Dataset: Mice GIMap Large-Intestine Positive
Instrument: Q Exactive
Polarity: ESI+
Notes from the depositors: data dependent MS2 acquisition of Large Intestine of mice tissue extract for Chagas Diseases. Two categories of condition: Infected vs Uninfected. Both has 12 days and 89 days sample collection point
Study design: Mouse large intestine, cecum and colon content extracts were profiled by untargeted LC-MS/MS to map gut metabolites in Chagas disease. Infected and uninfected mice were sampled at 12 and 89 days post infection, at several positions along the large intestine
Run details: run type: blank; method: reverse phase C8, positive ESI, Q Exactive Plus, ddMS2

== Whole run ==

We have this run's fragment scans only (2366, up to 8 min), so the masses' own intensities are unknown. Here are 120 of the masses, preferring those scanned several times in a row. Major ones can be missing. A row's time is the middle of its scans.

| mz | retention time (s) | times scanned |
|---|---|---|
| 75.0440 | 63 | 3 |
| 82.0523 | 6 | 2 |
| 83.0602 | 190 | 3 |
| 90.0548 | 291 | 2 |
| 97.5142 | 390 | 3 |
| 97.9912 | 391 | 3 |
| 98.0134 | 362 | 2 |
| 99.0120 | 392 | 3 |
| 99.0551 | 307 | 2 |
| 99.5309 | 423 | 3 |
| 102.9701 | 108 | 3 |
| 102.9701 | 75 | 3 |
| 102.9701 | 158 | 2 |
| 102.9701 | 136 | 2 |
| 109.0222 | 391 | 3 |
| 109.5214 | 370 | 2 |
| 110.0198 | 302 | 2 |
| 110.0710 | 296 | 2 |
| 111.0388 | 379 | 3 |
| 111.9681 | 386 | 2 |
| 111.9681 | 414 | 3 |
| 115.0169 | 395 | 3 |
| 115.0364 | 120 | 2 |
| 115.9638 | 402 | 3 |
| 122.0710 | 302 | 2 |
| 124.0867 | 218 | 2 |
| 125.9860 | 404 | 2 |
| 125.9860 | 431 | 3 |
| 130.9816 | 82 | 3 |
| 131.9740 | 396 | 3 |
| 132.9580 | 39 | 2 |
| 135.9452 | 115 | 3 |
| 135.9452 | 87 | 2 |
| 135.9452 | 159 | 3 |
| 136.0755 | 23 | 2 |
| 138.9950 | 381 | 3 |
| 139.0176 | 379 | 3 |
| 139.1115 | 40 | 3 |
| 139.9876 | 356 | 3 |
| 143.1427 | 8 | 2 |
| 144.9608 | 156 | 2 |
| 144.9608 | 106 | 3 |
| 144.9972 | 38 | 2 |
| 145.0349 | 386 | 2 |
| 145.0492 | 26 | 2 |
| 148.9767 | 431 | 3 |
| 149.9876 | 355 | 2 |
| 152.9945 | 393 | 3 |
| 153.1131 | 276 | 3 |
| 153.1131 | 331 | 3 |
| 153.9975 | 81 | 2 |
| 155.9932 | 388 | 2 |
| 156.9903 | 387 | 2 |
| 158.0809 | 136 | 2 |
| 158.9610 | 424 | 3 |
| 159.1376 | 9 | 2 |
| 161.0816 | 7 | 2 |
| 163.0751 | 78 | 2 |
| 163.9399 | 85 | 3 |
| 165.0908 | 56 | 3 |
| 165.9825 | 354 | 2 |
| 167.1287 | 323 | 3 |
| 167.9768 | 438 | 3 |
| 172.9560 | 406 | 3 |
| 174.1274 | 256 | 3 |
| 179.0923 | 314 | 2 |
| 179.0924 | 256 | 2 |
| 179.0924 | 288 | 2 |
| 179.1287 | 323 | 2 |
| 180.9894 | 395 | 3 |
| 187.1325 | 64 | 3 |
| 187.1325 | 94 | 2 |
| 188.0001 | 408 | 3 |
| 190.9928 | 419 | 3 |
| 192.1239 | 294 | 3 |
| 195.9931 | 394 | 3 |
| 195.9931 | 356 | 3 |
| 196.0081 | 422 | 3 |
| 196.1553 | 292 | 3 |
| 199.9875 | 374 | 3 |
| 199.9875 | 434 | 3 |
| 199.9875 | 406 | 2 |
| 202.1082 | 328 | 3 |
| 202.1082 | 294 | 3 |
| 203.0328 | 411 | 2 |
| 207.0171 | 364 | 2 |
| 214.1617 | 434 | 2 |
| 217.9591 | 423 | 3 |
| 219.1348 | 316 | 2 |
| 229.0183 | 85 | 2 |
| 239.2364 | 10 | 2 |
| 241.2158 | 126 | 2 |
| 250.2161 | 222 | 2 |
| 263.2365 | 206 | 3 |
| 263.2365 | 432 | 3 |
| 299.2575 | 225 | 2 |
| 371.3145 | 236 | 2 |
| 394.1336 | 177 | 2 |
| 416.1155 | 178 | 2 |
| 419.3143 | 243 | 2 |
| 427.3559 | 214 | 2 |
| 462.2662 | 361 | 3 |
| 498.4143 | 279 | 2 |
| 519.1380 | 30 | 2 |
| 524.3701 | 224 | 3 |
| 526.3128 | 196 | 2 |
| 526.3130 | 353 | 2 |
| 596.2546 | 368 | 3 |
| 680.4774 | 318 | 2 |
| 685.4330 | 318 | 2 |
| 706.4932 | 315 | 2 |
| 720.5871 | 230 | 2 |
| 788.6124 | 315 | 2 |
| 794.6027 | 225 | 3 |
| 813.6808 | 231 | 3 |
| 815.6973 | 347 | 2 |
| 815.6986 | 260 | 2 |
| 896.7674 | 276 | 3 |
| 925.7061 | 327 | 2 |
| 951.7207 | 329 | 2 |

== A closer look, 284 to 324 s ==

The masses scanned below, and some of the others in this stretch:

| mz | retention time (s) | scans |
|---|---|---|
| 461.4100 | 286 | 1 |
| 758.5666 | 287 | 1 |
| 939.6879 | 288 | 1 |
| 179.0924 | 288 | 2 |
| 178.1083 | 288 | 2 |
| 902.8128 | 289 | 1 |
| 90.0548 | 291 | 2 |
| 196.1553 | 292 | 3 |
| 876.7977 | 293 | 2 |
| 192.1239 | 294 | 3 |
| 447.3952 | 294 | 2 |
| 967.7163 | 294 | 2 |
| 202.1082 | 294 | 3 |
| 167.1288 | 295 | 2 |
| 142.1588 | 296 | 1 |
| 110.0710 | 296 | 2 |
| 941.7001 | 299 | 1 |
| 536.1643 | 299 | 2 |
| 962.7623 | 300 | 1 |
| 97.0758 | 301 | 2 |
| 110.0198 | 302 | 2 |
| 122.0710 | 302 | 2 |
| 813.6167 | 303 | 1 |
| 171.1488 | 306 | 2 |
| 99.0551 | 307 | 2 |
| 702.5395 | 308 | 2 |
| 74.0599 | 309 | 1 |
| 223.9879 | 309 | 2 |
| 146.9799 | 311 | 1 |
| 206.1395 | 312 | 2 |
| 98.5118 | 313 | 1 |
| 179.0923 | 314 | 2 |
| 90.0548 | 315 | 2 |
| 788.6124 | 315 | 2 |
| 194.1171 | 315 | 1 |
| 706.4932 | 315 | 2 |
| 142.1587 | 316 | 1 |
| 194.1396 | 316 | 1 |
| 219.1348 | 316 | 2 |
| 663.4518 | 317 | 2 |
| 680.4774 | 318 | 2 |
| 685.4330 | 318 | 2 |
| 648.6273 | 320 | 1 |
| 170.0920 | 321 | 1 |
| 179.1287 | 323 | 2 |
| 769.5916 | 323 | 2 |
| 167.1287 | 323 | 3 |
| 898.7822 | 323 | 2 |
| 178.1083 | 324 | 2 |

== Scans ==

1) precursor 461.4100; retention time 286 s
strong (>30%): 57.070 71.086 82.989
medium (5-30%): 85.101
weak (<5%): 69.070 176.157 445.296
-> Ion formula probably C27H58O3P+. Confidence 0.71.
Peak formulas, by exact mass:
57.070: C4H9+
71.086: C5H11+
82.989: H4O3P+
85.101: C6H13+

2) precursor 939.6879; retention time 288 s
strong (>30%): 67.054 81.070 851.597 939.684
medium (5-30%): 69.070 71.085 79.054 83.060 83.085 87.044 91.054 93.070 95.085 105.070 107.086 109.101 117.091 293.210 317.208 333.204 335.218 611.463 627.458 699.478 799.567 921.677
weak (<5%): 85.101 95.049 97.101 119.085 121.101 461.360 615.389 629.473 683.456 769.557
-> Neutral losses: H2O to 921.677. By mass alone: 121.101 C9H13+, 119.085 C9H11+, 117.091 C6H13O2+, 109.101 C8H13+, 107.086 C8H11+, 105.070 C8H9+, 97.101 C7H13+, 95.085 C7H11+, 95.049 C6H7O+, 93.070 C7H9+, 91.054 C7H7+, 87.044 C4H7O2+, 85.101 C6H13+, 83.085 C6H11+, 83.060 C4H7N2+, 81.070 C6H9+, 79.054 C6H7+, 71.085 C5H11+, 69.070 C5H9+, 67.054 C5H7+. Commonly read as 91.054 (benzyl or tropylium), though other structures fit. No confident formula. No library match.

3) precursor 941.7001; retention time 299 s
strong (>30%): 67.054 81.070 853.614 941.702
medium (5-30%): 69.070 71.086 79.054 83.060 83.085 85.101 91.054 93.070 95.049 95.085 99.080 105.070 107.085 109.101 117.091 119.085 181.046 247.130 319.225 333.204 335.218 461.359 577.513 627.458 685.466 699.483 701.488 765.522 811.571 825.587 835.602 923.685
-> By mass alone: 119.085 C9H11+, 117.091 C6H13O2+, 109.101 C8H13+, 107.085 C8H11+, 105.070 C8H9+, 99.080 C6H11O+, 95.085 C7H11+, 95.049 C6H7O+, 93.070 C7H9+, 91.054 C7H7+, 85.101 C6H13+, 83.085 C6H11+, 83.060 C4H7N2+, 81.070 C6H9+, 79.054 C6H7+, 71.086 C5H11+, 69.070 C5H9+, 67.054 C5H7+. Commonly read as 91.054 (benzyl or tropylium), though other structures fit. No confident formula. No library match.

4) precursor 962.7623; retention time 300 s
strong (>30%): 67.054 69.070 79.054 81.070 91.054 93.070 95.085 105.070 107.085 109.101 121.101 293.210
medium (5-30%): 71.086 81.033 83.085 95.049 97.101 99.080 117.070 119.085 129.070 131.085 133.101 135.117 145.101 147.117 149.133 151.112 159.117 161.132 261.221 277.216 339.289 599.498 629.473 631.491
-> By mass alone: 161.132 C12H17+, 159.117 C12H15+, 151.112 C10H15O+, 149.133 C11H17+, 147.117 C11H15+, 145.101 C11H13+, 135.117 C10H15+, 133.101 C10H13+, 131.085 C10H11+, 129.070 C10H9+, 121.101 C9H13+, 119.085 C9H11+, 117.070 C9H9+, 109.101 C8H13+, 107.085 C8H11+, 105.070 C8H9+, 99.080 C6H11O+, 97.101 C7H13+, 95.085 C7H11+, 95.049 C6H7O+, 93.070 C7H9+, 91.054 C7H7+, 83.085 C6H11+, 81.070 C6H9+, 81.033 C5H5O+, 79.054 C6H7+, 71.086 C5H11+, 69.070 C5H9+, 67.054 C5H7+. Commonly read as 91.054 (benzyl or tropylium), though other structures fit. No confident formula. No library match.

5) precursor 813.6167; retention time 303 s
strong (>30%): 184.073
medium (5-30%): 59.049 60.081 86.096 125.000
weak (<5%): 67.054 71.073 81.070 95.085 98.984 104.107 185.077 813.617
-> By mass alone: 86.096 C5H12N+, 60.081 C3H10N+, 59.049 C3H7O+. No confident formula. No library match.

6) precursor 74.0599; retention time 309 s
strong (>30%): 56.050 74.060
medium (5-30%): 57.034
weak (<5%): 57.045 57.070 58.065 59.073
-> Tentatively Aminoacetone, CC(=O)CN (C3H7NO, [M+H]+). Confidence 0.52.
Peak formulas, by exact mass:
56.050: C3H6N+
57.034: C3H5O+
74.060: precursor
Candidates for C3H7NO [M+H]+, with the chance of each:
Aminoacetone, CC(=O)CN: 52%
none of these: 48%

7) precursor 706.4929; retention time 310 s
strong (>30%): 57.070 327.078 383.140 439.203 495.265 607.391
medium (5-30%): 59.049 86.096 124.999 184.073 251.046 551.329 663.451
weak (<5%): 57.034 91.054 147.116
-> By mass alone: 86.096 C5H12N+, 59.049 C3H7O+, 57.070 C4H9+. No confident formula. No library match.

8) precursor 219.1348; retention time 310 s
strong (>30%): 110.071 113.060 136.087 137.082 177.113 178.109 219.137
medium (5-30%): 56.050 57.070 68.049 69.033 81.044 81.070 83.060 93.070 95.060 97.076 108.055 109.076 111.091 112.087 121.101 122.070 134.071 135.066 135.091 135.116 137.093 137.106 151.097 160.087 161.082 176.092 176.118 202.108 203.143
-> Neutral losses: NH3 to 202.108. By mass alone: 161.082 C8H9N4+, 160.087 C9H10N3+, 151.097 C7H11N4+, 137.082 C6H9N4+, 136.087 C7H10N3+, 135.116 C10H15+, 135.066 C6H7N4+, 134.071 C7H8N3+, 122.070 C6H8N3+, 121.101 C9H13+, 113.060 C6H9O2+, 112.087 C5H10N3+, 111.091 C6H11N2+, 110.071 C5H8N3+, 108.055 C5H6N3+, 97.076 C5H9N2+, 93.070 C7H9+, 83.060 C4H7N2+, 81.070 C6H9+, 69.033 C4H5O+, 68.049 C4H6N+, 57.070 C4H9+, 56.050 C3H6N+. Commonly read as 110.071 (histidine immonium), though other structures fit. No confident formula. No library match.

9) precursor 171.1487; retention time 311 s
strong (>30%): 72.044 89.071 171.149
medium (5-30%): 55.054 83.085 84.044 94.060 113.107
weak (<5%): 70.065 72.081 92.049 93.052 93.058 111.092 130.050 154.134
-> Ion C9H19N2O+, likely [M+H]+ of C9H18N2O; structure open. Confidence 0.89.
Peak formulas, by exact mass:
55.054: C4H7+
72.044: C3H6NO+
83.085: C6H11+
84.044: C4H6NO+
89.071: C3H9N2O+
113.107: C6H13N2+
171.149: precursor
Candidates for C9H18N2O [M+H]+, with the chance of each:
3-Cyclohexyl-1,1-dimethylurea, CN(C)C(=O)NC1CCCCC1: 28%
none of these: 72%

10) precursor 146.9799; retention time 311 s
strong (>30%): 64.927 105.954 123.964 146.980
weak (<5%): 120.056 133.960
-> Probably not a sample metabolite as such: magnesium adduct ion, MgC2H4N2O2Cl+. Confidence 0.69.

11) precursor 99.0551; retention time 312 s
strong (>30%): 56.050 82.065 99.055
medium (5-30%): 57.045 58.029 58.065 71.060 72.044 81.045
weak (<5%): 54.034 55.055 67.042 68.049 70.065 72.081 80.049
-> Ion C4H7N2O+, likely [M+H]+ of C4H6N2O; structure open. Confidence 0.87.
Peak formulas, by exact mass:
54.034: C3H4N+
56.050: C3H6N+
57.045: C2H5N2+
58.029: C2H4NO+
71.060: C3H7N2+
72.044: C3H6NO+
81.045: C4H5N2+
99.055: precursor

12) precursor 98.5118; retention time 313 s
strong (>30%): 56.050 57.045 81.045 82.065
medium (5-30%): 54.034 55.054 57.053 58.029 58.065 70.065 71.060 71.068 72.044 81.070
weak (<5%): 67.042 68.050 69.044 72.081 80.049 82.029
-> No confident formula. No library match.

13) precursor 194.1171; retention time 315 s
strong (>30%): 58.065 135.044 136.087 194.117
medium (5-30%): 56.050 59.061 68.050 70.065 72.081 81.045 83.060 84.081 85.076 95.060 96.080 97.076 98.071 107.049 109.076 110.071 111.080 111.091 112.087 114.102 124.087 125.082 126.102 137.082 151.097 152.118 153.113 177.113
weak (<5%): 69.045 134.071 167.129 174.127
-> Ion formula C11H16NO2+; adduct and structure open.

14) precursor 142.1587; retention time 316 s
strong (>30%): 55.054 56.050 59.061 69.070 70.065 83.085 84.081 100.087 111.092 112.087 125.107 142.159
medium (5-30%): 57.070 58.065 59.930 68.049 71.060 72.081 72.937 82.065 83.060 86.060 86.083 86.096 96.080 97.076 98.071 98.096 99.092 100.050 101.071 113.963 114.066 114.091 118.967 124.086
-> Ion formula C9H20N+; adduct and structure open.

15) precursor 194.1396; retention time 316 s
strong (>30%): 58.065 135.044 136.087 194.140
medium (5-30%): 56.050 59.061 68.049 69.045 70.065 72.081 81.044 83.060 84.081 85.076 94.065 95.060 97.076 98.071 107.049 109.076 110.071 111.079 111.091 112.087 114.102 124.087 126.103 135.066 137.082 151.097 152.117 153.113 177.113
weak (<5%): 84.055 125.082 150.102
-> Ion formula probably C9H16N5+. Confidence 0.83.
Peak formulas, by exact mass:
56.050: C3H6N+
58.065: C3H8N+
59.061: C2H7N2+
68.049: C4H6N+
69.045: C3H5N2+
70.065: C4H8N+
72.081: C4H10N+
81.044: C4H5N2+
83.060: C4H7N2+
84.055: C3H6N3+
84.081: C5H10N+
85.076: C4H9N2+
94.065: C6H8N+
95.060: C5H7N2+
97.076: C5H9N2+
98.071: C4H8N3+
109.076: C6H9N2+
110.071: C5H8N3+
111.091: C6H11N2+
112.087: C5H10N3+
114.102: C5H12N3+
124.087: C6H10N3+
125.082: C5H9N4+
126.103: C6H12N3+
135.066: C6H7N4+
136.087: C7H10N3+
137.082: C6H9N4+
150.102: C8H12N3+
151.097: C7H11N4+
152.117: C8H14N3+
153.113: C7H13N4+
194.140: precursor

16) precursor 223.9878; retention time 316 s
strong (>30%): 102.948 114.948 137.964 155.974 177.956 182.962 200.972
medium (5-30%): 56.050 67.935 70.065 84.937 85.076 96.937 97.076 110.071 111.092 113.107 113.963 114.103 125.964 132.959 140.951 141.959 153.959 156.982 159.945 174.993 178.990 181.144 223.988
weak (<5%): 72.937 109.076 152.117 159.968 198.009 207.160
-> Reads as inorganic or metal-containing ion. Confidence 0.80.

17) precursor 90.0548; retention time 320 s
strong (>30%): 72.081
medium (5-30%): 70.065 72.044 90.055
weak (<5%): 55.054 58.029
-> Ion formula C3H8NO2+; adduct and structure open. Some main peaks are unassigned, so the spectrum may be mixed.

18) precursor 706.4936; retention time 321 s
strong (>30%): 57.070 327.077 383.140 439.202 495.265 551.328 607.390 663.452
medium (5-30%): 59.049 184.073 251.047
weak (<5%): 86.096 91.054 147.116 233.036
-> By mass alone: 59.049 C3H7O+, 57.070 C4H9+. No confident formula. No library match.

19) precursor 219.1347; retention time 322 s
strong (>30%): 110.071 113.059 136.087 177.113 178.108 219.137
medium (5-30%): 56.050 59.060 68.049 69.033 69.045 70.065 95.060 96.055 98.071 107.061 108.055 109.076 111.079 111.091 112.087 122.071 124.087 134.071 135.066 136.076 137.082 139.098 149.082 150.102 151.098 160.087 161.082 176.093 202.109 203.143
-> Neutral losses: NH3 to 202.109. By mass alone: 160.087 C9H10N3+, 151.098 C7H11N4+, 150.102 C8H12N3+, 139.098 C6H11N4+, 136.087 C7H10N3+, 135.066 C6H7N4+, 134.071 C7H8N3+, 124.087 C6H10N3+, 122.071 C6H8N3+, 113.059 C6H9O2+, 112.087 C5H10N3+, 111.091 C6H11N2+, 110.071 C5H8N3+, 108.055 C5H6N3+, 98.071 C4H8N3+, 96.055 C4H6N3+, 70.065 C4H8N+, 69.045 C3H5N2+, 69.033 C4H5O+, 68.049 C4H6N+, 59.060 C2H7N2+, 56.050 C3H6N+. Commonly read as 110.071 (histidine immonium), 70.065 (proline immonium), though other structures fit. No confident formula. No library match.

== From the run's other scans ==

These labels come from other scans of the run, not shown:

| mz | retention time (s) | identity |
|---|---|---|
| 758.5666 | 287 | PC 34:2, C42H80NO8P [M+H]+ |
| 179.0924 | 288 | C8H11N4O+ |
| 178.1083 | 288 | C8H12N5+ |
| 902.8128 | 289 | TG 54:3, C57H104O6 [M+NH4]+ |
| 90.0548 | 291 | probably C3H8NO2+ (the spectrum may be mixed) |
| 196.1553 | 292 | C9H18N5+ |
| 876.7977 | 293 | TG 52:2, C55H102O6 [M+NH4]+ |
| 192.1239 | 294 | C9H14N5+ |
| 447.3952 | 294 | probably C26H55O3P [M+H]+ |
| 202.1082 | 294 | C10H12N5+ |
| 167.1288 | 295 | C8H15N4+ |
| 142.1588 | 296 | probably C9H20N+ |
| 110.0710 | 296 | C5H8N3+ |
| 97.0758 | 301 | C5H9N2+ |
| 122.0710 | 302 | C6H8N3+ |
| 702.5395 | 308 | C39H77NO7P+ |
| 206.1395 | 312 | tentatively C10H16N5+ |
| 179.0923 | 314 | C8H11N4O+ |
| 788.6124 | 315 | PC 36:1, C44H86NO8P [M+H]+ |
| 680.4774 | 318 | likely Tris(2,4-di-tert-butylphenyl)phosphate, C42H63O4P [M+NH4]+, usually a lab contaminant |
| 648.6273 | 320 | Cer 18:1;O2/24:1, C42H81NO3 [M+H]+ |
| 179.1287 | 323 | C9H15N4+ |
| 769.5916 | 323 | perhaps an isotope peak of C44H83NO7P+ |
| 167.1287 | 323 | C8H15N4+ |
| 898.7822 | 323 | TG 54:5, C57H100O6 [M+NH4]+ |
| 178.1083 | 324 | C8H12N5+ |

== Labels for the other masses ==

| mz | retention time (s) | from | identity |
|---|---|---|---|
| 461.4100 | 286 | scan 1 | tentatively C27H58O3P+ |
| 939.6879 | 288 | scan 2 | unlabelled |
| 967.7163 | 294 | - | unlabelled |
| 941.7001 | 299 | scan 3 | unlabelled |
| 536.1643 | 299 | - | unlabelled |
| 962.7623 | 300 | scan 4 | unlabelled |
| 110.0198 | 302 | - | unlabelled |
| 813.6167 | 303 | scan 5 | unlabelled |
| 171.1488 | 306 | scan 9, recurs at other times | probably C9H18N2O [M+H]+ (perhaps background, or a peak's tail) |
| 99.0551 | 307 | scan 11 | probably C4H6N2O [M+H]+ |
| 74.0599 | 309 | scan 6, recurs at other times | tentatively Aminoacetone, C3H7NO [M+H]+ (perhaps background, or a peak's tail) |
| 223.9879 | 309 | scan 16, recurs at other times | probably an inorganic or metal-containing ion (perhaps background, or a peak's tail) |
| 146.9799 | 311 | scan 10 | probably a magnesium adduct ion |
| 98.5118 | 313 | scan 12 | unlabelled |
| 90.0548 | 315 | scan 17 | probably C3H8NO2+ (the spectrum may be mixed) |
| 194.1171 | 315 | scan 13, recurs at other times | probably C11H16NO2+ (perhaps background, or a peak's tail) |
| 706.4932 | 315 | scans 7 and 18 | unlabelled |
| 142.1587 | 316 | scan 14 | probably C9H20N+ |
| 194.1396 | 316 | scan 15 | tentatively C9H16N5+ |
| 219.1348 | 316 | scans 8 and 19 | unlabelled |
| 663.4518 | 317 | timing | probably [M+H]+ of the molecule that gives 680.4774 (likely Tris(2,4-di-tert-butylphenyl)phosphate), usually a lab contaminant |
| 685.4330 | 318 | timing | probably [M+Na]+ of the molecule that gives 680.4774 (likely Tris(2,4-di-tert-butylphenyl)phosphate), usually a lab contaminant |
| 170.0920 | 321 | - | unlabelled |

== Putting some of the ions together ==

- At 318 s, 3 masses probably come from one molecule, likely Tris(2,4-di-tert-butylphenyl)phosphate (C42H63O4P), usually a lab contaminant: 680.4774 [M+NH4]+, 663.4518 [M+H]+ and 685.4330 [M+Na]+.